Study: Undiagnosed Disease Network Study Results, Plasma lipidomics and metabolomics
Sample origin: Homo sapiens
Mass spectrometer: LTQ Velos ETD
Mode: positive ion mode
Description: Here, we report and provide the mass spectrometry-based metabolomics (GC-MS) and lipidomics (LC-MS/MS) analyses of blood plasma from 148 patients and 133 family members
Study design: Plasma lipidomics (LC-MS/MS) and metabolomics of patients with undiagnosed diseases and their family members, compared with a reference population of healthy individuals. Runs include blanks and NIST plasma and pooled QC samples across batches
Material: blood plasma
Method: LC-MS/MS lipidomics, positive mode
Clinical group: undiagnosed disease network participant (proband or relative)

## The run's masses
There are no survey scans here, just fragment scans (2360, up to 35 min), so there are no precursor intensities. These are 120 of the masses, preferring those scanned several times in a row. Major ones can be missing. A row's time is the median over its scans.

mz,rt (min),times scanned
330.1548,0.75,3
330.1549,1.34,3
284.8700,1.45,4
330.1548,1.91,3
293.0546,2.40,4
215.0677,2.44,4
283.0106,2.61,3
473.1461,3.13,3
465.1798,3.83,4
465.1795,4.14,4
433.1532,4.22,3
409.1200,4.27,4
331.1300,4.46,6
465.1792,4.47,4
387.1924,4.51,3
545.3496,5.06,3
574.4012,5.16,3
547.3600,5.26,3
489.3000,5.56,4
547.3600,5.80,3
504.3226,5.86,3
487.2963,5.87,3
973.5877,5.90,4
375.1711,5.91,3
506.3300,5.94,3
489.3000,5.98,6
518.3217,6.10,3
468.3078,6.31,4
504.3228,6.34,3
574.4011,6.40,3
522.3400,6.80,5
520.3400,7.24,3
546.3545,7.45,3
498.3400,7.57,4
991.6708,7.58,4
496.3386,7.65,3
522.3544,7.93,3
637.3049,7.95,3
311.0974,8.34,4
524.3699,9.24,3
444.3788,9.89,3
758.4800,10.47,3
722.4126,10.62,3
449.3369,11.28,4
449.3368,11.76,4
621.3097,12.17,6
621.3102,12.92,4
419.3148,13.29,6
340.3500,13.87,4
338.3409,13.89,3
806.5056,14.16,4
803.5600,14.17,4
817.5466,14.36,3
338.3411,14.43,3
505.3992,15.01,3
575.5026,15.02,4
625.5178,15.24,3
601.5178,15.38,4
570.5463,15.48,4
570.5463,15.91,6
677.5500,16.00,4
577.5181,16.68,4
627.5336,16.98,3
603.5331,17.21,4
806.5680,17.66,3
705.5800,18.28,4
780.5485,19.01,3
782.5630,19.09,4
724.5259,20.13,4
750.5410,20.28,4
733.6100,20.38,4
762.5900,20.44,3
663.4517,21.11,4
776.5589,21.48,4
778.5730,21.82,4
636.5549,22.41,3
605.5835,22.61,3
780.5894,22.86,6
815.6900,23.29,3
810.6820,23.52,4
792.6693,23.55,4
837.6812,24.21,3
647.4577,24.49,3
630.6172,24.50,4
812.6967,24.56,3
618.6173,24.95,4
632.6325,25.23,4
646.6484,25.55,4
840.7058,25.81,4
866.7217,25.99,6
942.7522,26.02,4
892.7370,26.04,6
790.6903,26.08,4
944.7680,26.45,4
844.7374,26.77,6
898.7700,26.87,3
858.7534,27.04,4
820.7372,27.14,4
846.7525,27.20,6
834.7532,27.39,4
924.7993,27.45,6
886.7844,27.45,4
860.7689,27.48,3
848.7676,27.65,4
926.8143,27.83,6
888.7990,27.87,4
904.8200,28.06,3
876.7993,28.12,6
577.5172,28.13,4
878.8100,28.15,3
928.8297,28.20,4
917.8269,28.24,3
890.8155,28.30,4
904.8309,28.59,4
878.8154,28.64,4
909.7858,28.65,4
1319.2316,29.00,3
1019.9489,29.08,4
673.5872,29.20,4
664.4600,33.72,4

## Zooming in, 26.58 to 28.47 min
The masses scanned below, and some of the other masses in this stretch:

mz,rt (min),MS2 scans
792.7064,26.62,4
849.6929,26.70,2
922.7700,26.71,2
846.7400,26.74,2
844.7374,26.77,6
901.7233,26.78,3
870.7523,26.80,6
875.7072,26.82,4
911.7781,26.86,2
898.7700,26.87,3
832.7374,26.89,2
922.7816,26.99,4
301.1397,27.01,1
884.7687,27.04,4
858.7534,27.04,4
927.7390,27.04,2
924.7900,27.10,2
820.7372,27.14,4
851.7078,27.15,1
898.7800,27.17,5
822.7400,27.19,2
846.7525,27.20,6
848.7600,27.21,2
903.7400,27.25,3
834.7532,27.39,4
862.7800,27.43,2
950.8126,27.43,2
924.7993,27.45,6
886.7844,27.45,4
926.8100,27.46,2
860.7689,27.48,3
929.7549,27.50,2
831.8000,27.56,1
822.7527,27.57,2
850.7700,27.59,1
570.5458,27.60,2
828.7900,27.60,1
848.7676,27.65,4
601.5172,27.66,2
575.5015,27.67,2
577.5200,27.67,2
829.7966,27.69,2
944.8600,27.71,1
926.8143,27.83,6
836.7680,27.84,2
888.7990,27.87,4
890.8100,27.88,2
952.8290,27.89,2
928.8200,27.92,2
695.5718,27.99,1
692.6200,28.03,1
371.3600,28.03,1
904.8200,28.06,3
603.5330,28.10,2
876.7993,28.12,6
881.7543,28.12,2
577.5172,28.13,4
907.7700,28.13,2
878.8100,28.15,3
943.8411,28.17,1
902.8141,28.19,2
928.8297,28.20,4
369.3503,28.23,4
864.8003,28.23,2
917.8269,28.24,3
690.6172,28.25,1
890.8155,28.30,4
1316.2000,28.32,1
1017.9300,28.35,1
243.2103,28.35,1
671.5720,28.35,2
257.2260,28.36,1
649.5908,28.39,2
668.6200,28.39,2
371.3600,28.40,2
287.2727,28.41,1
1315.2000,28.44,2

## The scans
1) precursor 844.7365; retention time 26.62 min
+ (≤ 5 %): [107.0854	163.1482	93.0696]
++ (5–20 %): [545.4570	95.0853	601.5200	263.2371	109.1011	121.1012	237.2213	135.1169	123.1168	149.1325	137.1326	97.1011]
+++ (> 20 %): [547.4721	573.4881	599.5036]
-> [M+NH4]+ of TG 50:4, C53H94O6 (rule-based lipid annotation).
Peaks:
  93.0696 C7H9+
  95.0853 C7H11+
  97.1011 C7H13+
  107.0854 C8H11+
  109.1011 C8H13+
  121.1012 C9H13+
  123.1168 C9H15+
  135.1169 C10H15+
  137.1326 C10H17+
  149.1325 C11H17+
  163.1482 C12H19+
  237.2213 C16H29O+
  263.2371 C18H31O+
  545.4570 C35H61O4+
  547.4721 C35H63O4+
  573.4881 C37H65O4+
  599.5036 C39H67O4+
  601.5200 C39H69O4+

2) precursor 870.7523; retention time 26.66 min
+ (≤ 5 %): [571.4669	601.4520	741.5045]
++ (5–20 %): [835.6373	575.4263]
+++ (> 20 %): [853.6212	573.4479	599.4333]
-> Ion formula probably C55H100NO6+. Some main peaks are unassigned, so the spectrum may be mixed.

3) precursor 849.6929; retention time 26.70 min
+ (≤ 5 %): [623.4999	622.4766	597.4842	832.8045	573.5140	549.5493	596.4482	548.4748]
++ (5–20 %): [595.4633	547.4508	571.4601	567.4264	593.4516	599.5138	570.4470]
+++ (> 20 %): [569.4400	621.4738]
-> Comes out with scan 1, and the two masses fit one molecule, C53H94O6, as [M+NH4]+ there and [M+Na]+ here. So this ion is probably C53H94NaO6+.

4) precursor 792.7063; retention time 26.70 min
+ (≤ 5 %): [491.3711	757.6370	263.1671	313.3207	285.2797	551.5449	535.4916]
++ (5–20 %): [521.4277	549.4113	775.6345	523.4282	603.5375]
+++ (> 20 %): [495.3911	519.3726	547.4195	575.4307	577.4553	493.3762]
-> Ion formula probably C49H94NO6+. Some main peaks are unassigned, so the spectrum may be mixed.

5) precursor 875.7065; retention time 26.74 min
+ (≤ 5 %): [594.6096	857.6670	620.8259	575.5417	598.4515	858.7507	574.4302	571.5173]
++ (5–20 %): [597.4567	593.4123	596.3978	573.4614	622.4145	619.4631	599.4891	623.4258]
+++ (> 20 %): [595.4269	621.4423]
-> Ion formula C55H96NaO6+; adduct and structure open. A better scan would help confirm this.

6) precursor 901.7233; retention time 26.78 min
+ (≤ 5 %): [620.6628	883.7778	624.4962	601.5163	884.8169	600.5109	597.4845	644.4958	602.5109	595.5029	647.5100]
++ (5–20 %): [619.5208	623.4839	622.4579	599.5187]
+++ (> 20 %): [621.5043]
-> Ion formula probably C57H98NaO6+.
Peaks:
  599.5187 C43H67O+
  621.5043 C36H70NaO6+

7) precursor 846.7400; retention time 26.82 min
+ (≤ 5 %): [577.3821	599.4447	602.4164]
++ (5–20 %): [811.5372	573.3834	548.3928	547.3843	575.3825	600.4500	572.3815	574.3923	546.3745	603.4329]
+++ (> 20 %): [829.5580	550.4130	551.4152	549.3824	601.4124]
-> Ion formula probably C53H98NO6+. The selected precursor is its M+2 isotope peak.

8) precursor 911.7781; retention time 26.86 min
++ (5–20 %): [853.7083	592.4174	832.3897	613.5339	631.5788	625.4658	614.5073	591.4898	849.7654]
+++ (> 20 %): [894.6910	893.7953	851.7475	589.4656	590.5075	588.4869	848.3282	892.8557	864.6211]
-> Ion formula probably C57H103N2O6+. This ion alone may not settle the call.

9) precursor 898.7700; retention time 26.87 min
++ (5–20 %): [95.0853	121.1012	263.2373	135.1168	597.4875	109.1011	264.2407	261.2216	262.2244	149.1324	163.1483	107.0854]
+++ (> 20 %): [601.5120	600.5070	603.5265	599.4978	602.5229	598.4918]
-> Fragments with one fitting formula: 163.1483 C12H19+, 149.1324 C11H17+, 135.1168 C10H15+, 121.1012 C9H13+, 109.1011 C8H13+, 107.0854 C8H11+, 95.0853 C7H11+.

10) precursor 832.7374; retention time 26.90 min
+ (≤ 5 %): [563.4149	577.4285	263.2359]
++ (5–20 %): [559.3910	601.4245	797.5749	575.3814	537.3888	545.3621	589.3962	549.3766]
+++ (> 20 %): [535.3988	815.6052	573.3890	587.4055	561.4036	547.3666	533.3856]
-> Ion formula probably C52H98NO6+. A better scan would help confirm this. Some main peaks are unassigned, so the spectrum may be mixed.

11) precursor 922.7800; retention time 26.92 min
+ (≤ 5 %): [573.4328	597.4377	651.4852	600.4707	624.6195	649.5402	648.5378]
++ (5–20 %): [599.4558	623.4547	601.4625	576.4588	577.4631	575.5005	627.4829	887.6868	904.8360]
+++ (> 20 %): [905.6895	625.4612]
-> Ion formula C59H104NO6+; adduct and structure open. A better scan would help confirm this. Some main peaks are unassigned, so the spectrum may be mixed.

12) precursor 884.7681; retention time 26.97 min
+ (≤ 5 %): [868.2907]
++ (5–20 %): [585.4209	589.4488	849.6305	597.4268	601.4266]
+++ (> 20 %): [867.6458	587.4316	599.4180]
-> Ion formula probably C56H102NO6+. Some main peaks are unassigned, so the spectrum may be mixed.

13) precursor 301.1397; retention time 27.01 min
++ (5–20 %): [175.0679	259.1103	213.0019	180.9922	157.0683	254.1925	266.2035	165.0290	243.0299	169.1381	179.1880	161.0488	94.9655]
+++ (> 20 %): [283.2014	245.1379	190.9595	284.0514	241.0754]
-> Ion formula probably C16H22NaO4+. This ion alone may not settle the call.

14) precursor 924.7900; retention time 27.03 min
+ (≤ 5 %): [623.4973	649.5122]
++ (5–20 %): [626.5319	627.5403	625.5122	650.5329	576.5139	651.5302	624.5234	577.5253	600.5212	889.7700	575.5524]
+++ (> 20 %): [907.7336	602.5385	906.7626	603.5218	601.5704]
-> Ion formula probably C59H104NO6+. The selected precursor is its M+2 isotope peak.

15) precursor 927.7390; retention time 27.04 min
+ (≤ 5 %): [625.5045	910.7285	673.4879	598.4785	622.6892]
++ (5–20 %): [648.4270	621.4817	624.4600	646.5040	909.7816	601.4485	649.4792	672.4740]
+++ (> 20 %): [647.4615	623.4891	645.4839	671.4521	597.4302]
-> Ion formula C59H100NaO6+; adduct and structure open. A better scan would help confirm this.

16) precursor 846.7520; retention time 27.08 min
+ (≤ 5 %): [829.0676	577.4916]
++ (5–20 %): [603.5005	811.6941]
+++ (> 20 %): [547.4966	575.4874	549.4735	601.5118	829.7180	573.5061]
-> Ion formula C53H100NO6+; adduct and structure open. A better scan would help confirm this.

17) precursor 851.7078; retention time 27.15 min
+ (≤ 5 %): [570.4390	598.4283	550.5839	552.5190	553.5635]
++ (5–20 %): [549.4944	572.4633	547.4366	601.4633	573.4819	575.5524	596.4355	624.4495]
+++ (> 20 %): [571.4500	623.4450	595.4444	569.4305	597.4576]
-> Ion formula C53H96NaO6+; adduct and structure open. A better scan would help confirm this. Some main peaks are unassigned, so the spectrum may be mixed.

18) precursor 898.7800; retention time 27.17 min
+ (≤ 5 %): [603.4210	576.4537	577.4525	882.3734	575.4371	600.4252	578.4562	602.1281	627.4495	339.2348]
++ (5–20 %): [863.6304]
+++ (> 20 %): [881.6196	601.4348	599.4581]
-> Ion formula probably C57H104NO6+. A better scan would help confirm this.

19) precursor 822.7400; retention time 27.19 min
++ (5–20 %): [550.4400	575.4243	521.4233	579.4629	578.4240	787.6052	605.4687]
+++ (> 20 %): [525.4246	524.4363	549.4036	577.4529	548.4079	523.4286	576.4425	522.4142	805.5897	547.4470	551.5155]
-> Ion formula probably C51H98NO6+. The selected precursor is its M+2 isotope peak.

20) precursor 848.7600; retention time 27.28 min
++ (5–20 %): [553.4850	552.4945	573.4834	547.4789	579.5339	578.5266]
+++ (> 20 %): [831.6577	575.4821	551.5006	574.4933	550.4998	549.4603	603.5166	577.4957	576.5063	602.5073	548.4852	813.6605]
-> Ion formula probably C53H100NO6+. The selected precursor is its M+2 isotope peak.

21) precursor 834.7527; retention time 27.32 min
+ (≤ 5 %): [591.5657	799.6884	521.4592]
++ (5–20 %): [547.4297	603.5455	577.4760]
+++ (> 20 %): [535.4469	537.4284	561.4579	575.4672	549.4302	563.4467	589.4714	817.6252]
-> Ion formula probably C52H100NO6+. Some main peaks are unassigned, so the spectrum may be mixed.

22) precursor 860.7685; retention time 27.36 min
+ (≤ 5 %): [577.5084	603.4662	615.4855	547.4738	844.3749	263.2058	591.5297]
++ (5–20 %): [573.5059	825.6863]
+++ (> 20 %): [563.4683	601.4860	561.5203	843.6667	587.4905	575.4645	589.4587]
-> Ion formula probably C54H102NO6+. A better scan would help confirm this.

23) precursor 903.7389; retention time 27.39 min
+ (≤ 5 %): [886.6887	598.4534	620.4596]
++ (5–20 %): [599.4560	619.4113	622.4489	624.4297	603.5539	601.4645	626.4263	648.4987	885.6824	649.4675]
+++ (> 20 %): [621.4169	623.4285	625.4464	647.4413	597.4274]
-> Ion formula C57H100NaO6+; adduct and structure open. A better scan would help confirm this.

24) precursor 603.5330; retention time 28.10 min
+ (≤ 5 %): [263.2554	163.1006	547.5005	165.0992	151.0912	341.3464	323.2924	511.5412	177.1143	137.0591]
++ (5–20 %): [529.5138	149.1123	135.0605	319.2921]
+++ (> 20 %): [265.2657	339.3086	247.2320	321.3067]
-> Ion formula probably C39H71O4+. A better scan would help confirm this. Some main peaks are unassigned, so the spectrum may be mixed.

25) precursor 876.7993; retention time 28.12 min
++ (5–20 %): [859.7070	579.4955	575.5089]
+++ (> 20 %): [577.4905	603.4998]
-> Ion formula C55H106NO6+; adduct and structure open. A better scan would help confirm this. Some main peaks are unassigned, so the spectrum may be mixed.

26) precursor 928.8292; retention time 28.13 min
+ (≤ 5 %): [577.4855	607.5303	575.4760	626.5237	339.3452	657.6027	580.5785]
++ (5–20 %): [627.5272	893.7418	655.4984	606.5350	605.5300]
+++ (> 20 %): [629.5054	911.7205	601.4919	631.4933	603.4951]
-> Ion formula C59H110NO6+; adduct and structure open. A better scan would help confirm this.

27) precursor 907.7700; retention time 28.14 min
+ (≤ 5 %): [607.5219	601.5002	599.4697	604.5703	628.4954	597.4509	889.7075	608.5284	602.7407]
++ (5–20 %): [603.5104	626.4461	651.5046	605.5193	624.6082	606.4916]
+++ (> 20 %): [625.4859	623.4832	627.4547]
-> Ion formula C57H104NaO6+; adduct and structure open. A better scan would help confirm this.

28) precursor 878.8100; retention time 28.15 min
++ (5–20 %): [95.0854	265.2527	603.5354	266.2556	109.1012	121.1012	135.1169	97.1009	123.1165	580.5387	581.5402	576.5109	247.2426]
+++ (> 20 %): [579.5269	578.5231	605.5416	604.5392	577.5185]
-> Fragments with one fitting formula: 135.1169 C10H15+, 123.1165 C9H15+, 121.1012 C9H13+, 109.1012 C8H13+, 97.1009 C7H13+, 95.0854 C7H11+.

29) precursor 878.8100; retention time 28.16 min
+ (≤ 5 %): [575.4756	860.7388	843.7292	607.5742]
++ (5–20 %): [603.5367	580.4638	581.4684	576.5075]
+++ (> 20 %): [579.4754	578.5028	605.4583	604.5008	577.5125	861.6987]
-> Ion formula probably C55H106NO6+. The selected precursor is its M+2 isotope peak.

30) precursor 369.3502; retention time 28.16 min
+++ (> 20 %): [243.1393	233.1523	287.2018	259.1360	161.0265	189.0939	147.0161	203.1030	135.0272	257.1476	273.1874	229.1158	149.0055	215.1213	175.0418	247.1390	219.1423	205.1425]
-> Ion formula C27H45+; adduct and structure open. A better scan would help confirm this. Some main peaks are unassigned, so the spectrum may be mixed.

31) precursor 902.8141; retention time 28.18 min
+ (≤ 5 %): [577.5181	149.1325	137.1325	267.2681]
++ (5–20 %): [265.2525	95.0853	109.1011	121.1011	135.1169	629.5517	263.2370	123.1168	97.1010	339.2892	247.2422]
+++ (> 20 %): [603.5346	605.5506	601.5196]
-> Level 3: TG 54:3 | C57H104O6 | [M+NH4]+.
Peaks:
  95.0853 C7H11+
  97.1010 C7H13+
  109.1011 C8H13+
  121.1011 C9H13+
  123.1168 C9H15+
  135.1169 C10H15+
  149.1325 C11H17+
  247.2422 C18H31+
  263.2370 C18H31O+
  265.2525 C18H33O+
  339.2892 C21H39O3+
  577.5181 C37H69O4+
  601.5196 C39H69O4+
  603.5346 C39H71O4+
  605.5506 C39H73O4+
  629.5517 C41H73O4+

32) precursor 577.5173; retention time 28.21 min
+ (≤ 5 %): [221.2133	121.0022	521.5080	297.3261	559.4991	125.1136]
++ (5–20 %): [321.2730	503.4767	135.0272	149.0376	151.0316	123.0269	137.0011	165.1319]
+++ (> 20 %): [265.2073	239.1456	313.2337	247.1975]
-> Ion formula C37H69O4+; adduct and structure open. A better scan would help confirm this. Some main peaks are unassigned, so the spectrum may be mixed.

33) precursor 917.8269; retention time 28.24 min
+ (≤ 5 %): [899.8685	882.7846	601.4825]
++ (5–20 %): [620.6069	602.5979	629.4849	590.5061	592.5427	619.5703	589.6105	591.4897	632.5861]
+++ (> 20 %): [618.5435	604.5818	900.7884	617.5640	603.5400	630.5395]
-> Ion formula probably C57H109N2O6+. This ion alone may not settle the call.

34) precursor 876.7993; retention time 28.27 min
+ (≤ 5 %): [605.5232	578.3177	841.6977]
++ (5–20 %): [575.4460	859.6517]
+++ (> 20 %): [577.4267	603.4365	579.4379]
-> Ion formula probably C55H106NO6+. A better scan would help confirm this. Some main peaks are unassigned, so the spectrum may be mixed.

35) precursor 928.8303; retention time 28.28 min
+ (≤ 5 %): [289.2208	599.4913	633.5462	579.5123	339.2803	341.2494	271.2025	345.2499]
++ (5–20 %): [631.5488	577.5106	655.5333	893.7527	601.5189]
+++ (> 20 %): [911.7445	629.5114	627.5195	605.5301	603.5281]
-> Ion formula C59H110NO6+; adduct and structure open. A better scan would help confirm this. Some main peaks are unassigned, so the spectrum may be mixed.

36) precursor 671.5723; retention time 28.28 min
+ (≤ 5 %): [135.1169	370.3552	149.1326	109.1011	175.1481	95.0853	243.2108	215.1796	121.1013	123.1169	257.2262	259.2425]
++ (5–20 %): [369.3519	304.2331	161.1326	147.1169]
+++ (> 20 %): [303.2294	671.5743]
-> Tentatively the lipid CE 18:2 (C45H76O2, [M+Na]+).
Peaks:
  135.1169 C10H15+
  147.1169 C11H15+
  149.1326 C11H17+
  161.1326 C12H17+
  303.2294 C18H32NaO2+
  369.3519 C27H45+
  671.5743 precursor

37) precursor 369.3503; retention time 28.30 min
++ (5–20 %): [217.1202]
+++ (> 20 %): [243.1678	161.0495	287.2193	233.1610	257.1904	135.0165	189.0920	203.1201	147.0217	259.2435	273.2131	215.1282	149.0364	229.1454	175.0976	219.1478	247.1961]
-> Ion formula C27H45+; adduct and structure open. A better scan would help confirm this. Some main peaks are unassigned, so the spectrum may be mixed.

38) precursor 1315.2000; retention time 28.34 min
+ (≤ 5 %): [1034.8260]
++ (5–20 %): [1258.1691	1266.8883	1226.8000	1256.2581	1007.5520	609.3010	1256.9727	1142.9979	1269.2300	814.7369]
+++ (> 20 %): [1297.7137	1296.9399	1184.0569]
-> Ion formula probably C90H156NO4+. This ion alone may not settle the call.

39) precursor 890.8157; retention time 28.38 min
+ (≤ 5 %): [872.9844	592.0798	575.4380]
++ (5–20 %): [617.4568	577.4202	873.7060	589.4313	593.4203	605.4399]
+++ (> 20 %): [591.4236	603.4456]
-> Ion formula C56H108NO6+; adduct and structure open. A better scan would help confirm this. Some main peaks are unassigned, so the spectrum may be mixed.

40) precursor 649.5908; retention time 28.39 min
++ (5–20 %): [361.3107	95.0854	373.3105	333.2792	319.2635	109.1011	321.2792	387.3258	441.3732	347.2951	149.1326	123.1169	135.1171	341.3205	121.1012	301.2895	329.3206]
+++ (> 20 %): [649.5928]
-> Comes out with scan 36, and together they fit one molecule, C45H76O2, as [M+Na]+ there and [M+H]+ here. That would make the ion C45H77O2+.
Peaks:
  95.0854 C7H11+
  109.1011 C8H13+
  121.1012 C9H13+
  123.1169 C9H15+
  135.1171 C10H15+
  149.1326 C11H17+
  301.2895 C22H37+
  319.2635 C21H35O2+
  321.2792 C21H37O2+
  329.3206 C24H41+
  333.2792 C22H37O2+
  341.3205 C25H41+
  347.2951 C23H39O2+
  361.3107 C24H41O2+
  373.3105 C25H41O2+
  387.3258 C26H43O2+
  441.3732 C30H49O2+
  649.5928 precursor

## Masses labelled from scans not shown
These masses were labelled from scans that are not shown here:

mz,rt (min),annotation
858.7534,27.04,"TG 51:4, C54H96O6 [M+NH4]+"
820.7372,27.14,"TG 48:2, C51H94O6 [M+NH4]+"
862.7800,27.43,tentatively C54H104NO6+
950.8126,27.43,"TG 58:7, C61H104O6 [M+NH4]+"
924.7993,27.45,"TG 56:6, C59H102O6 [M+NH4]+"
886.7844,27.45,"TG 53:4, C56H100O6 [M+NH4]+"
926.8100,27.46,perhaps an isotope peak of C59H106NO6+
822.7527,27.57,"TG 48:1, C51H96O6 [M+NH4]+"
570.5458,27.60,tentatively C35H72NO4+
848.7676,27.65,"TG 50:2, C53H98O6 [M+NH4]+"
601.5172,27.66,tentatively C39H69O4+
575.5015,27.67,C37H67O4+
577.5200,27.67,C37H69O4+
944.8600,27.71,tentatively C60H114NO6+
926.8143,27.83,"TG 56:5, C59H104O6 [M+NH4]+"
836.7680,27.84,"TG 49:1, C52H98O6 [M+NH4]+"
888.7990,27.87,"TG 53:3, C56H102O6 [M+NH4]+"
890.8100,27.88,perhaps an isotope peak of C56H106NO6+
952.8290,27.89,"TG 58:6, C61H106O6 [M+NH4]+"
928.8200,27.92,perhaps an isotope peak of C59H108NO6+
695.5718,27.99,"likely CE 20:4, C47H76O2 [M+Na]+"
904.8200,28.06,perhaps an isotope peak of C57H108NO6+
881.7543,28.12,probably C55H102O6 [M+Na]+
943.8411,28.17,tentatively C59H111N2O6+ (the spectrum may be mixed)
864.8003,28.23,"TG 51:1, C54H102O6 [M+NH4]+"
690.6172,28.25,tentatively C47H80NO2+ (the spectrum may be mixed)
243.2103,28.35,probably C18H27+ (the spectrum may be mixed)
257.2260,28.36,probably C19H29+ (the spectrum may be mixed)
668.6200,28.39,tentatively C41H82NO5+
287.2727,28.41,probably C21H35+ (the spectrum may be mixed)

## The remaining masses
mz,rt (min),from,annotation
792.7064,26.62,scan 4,tentatively C49H94NO6+ (the spectrum may be mixed)
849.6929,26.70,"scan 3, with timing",probably [M+Na]+ of the molecule that gives 844.7374 (TG 50:4)
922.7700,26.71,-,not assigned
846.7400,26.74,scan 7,perhaps an isotope peak of C53H98NO6+
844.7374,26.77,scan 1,"TG 50:4, C53H94O6 [M+NH4]+"
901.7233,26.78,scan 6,tentatively C57H98NaO6+
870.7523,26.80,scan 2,tentatively C55H100NO6+ (the spectrum may be mixed)
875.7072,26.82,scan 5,probably C55H96NaO6+
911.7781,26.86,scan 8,tentatively C57H103N2O6+
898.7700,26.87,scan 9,not assigned
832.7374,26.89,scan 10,tentatively C52H98NO6+ (the spectrum may be mixed)
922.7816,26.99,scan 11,probably C59H104NO6+ (the spectrum may be mixed)
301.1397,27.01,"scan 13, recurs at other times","tentatively C16H22NaO4+ (perhaps background, or a peak's tail)"
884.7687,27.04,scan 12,tentatively C56H102NO6+ (the spectrum may be mixed)
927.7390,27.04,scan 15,probably C59H100NaO6+
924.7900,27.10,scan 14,perhaps an isotope peak of C59H104NO6+
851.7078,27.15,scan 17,probably C53H96NaO6+ (the spectrum may be mixed)
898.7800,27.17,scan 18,tentatively C57H104NO6+
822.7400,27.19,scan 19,perhaps an isotope peak of C51H98NO6+
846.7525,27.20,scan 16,probably C53H100NO6+
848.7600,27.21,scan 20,perhaps an isotope peak of C53H100NO6+
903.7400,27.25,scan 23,probably C57H100NaO6+
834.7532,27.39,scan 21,tentatively C52H100NO6+ (the spectrum may be mixed)
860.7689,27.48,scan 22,tentatively C54H102NO6+
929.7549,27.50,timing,probably [M+Na]+ of the molecule that gives 924.7993 (TG 56:6)
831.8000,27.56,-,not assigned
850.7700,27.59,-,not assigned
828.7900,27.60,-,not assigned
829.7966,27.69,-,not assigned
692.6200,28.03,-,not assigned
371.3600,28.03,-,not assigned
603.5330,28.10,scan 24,tentatively C39H71O4+ (the spectrum may be mixed)
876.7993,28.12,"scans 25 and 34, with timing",probably [M+NH4]+ of the molecule that gives 881.7543 (C55H102O6)
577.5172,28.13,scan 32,probably C37H69O4+ (the spectrum may be mixed)
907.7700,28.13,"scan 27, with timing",probably [M+Na]+ of the molecule that gives 902.8141 (TG 54:3)
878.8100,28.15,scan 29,perhaps an isotope peak of C55H106NO6+
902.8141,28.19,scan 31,"TG 54:3, C57H104O6 [M+NH4]+"
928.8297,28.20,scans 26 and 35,probably C59H110NO6+
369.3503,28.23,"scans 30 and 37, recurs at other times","probably C27H45+ (the spectrum may be mixed) (perhaps background, or a peak's tail)"
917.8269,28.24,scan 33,tentatively C57H109N2O6+
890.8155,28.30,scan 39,probably C56H108NO6+ (the spectrum may be mixed)
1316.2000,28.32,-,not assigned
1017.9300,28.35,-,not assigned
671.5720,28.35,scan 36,"tentatively CE 18:2, C45H76O2 [M+Na]+"
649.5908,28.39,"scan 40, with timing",probably [M+H]+ of the molecule that gives 671.5720 (tentatively CE 18:2)
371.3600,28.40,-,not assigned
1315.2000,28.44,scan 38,tentatively C90H156NO4+

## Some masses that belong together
- At 26.77 min, 2 masses probably come from one molecule, TG 50:4 (C53H94O6): 844.7374 [M+NH4]+ and 849.6929 [M+Na]+.
- At 27.45 min, 2 masses probably come from one molecule, TG 56:6 (C59H102O6): 924.7993 [M+NH4]+ and 929.7549 [M+Na]+.
- At 28.12 min, 2 masses probably come from one molecule, C55H102O6: 881.7543 [M+Na]+ and 876.7993 [M+NH4]+.
- At 28.19 min, 2 masses probably come from one molecule, TG 54:3 (C57H104O6): 902.8141 [M+NH4]+ and 907.7700 [M+Na]+.
- At 28.35 min, 2 masses probably come from one molecule, tentatively CE 18:2 (C45H76O2): 671.5720 [M+Na]+ and 649.5908 [M+H]+.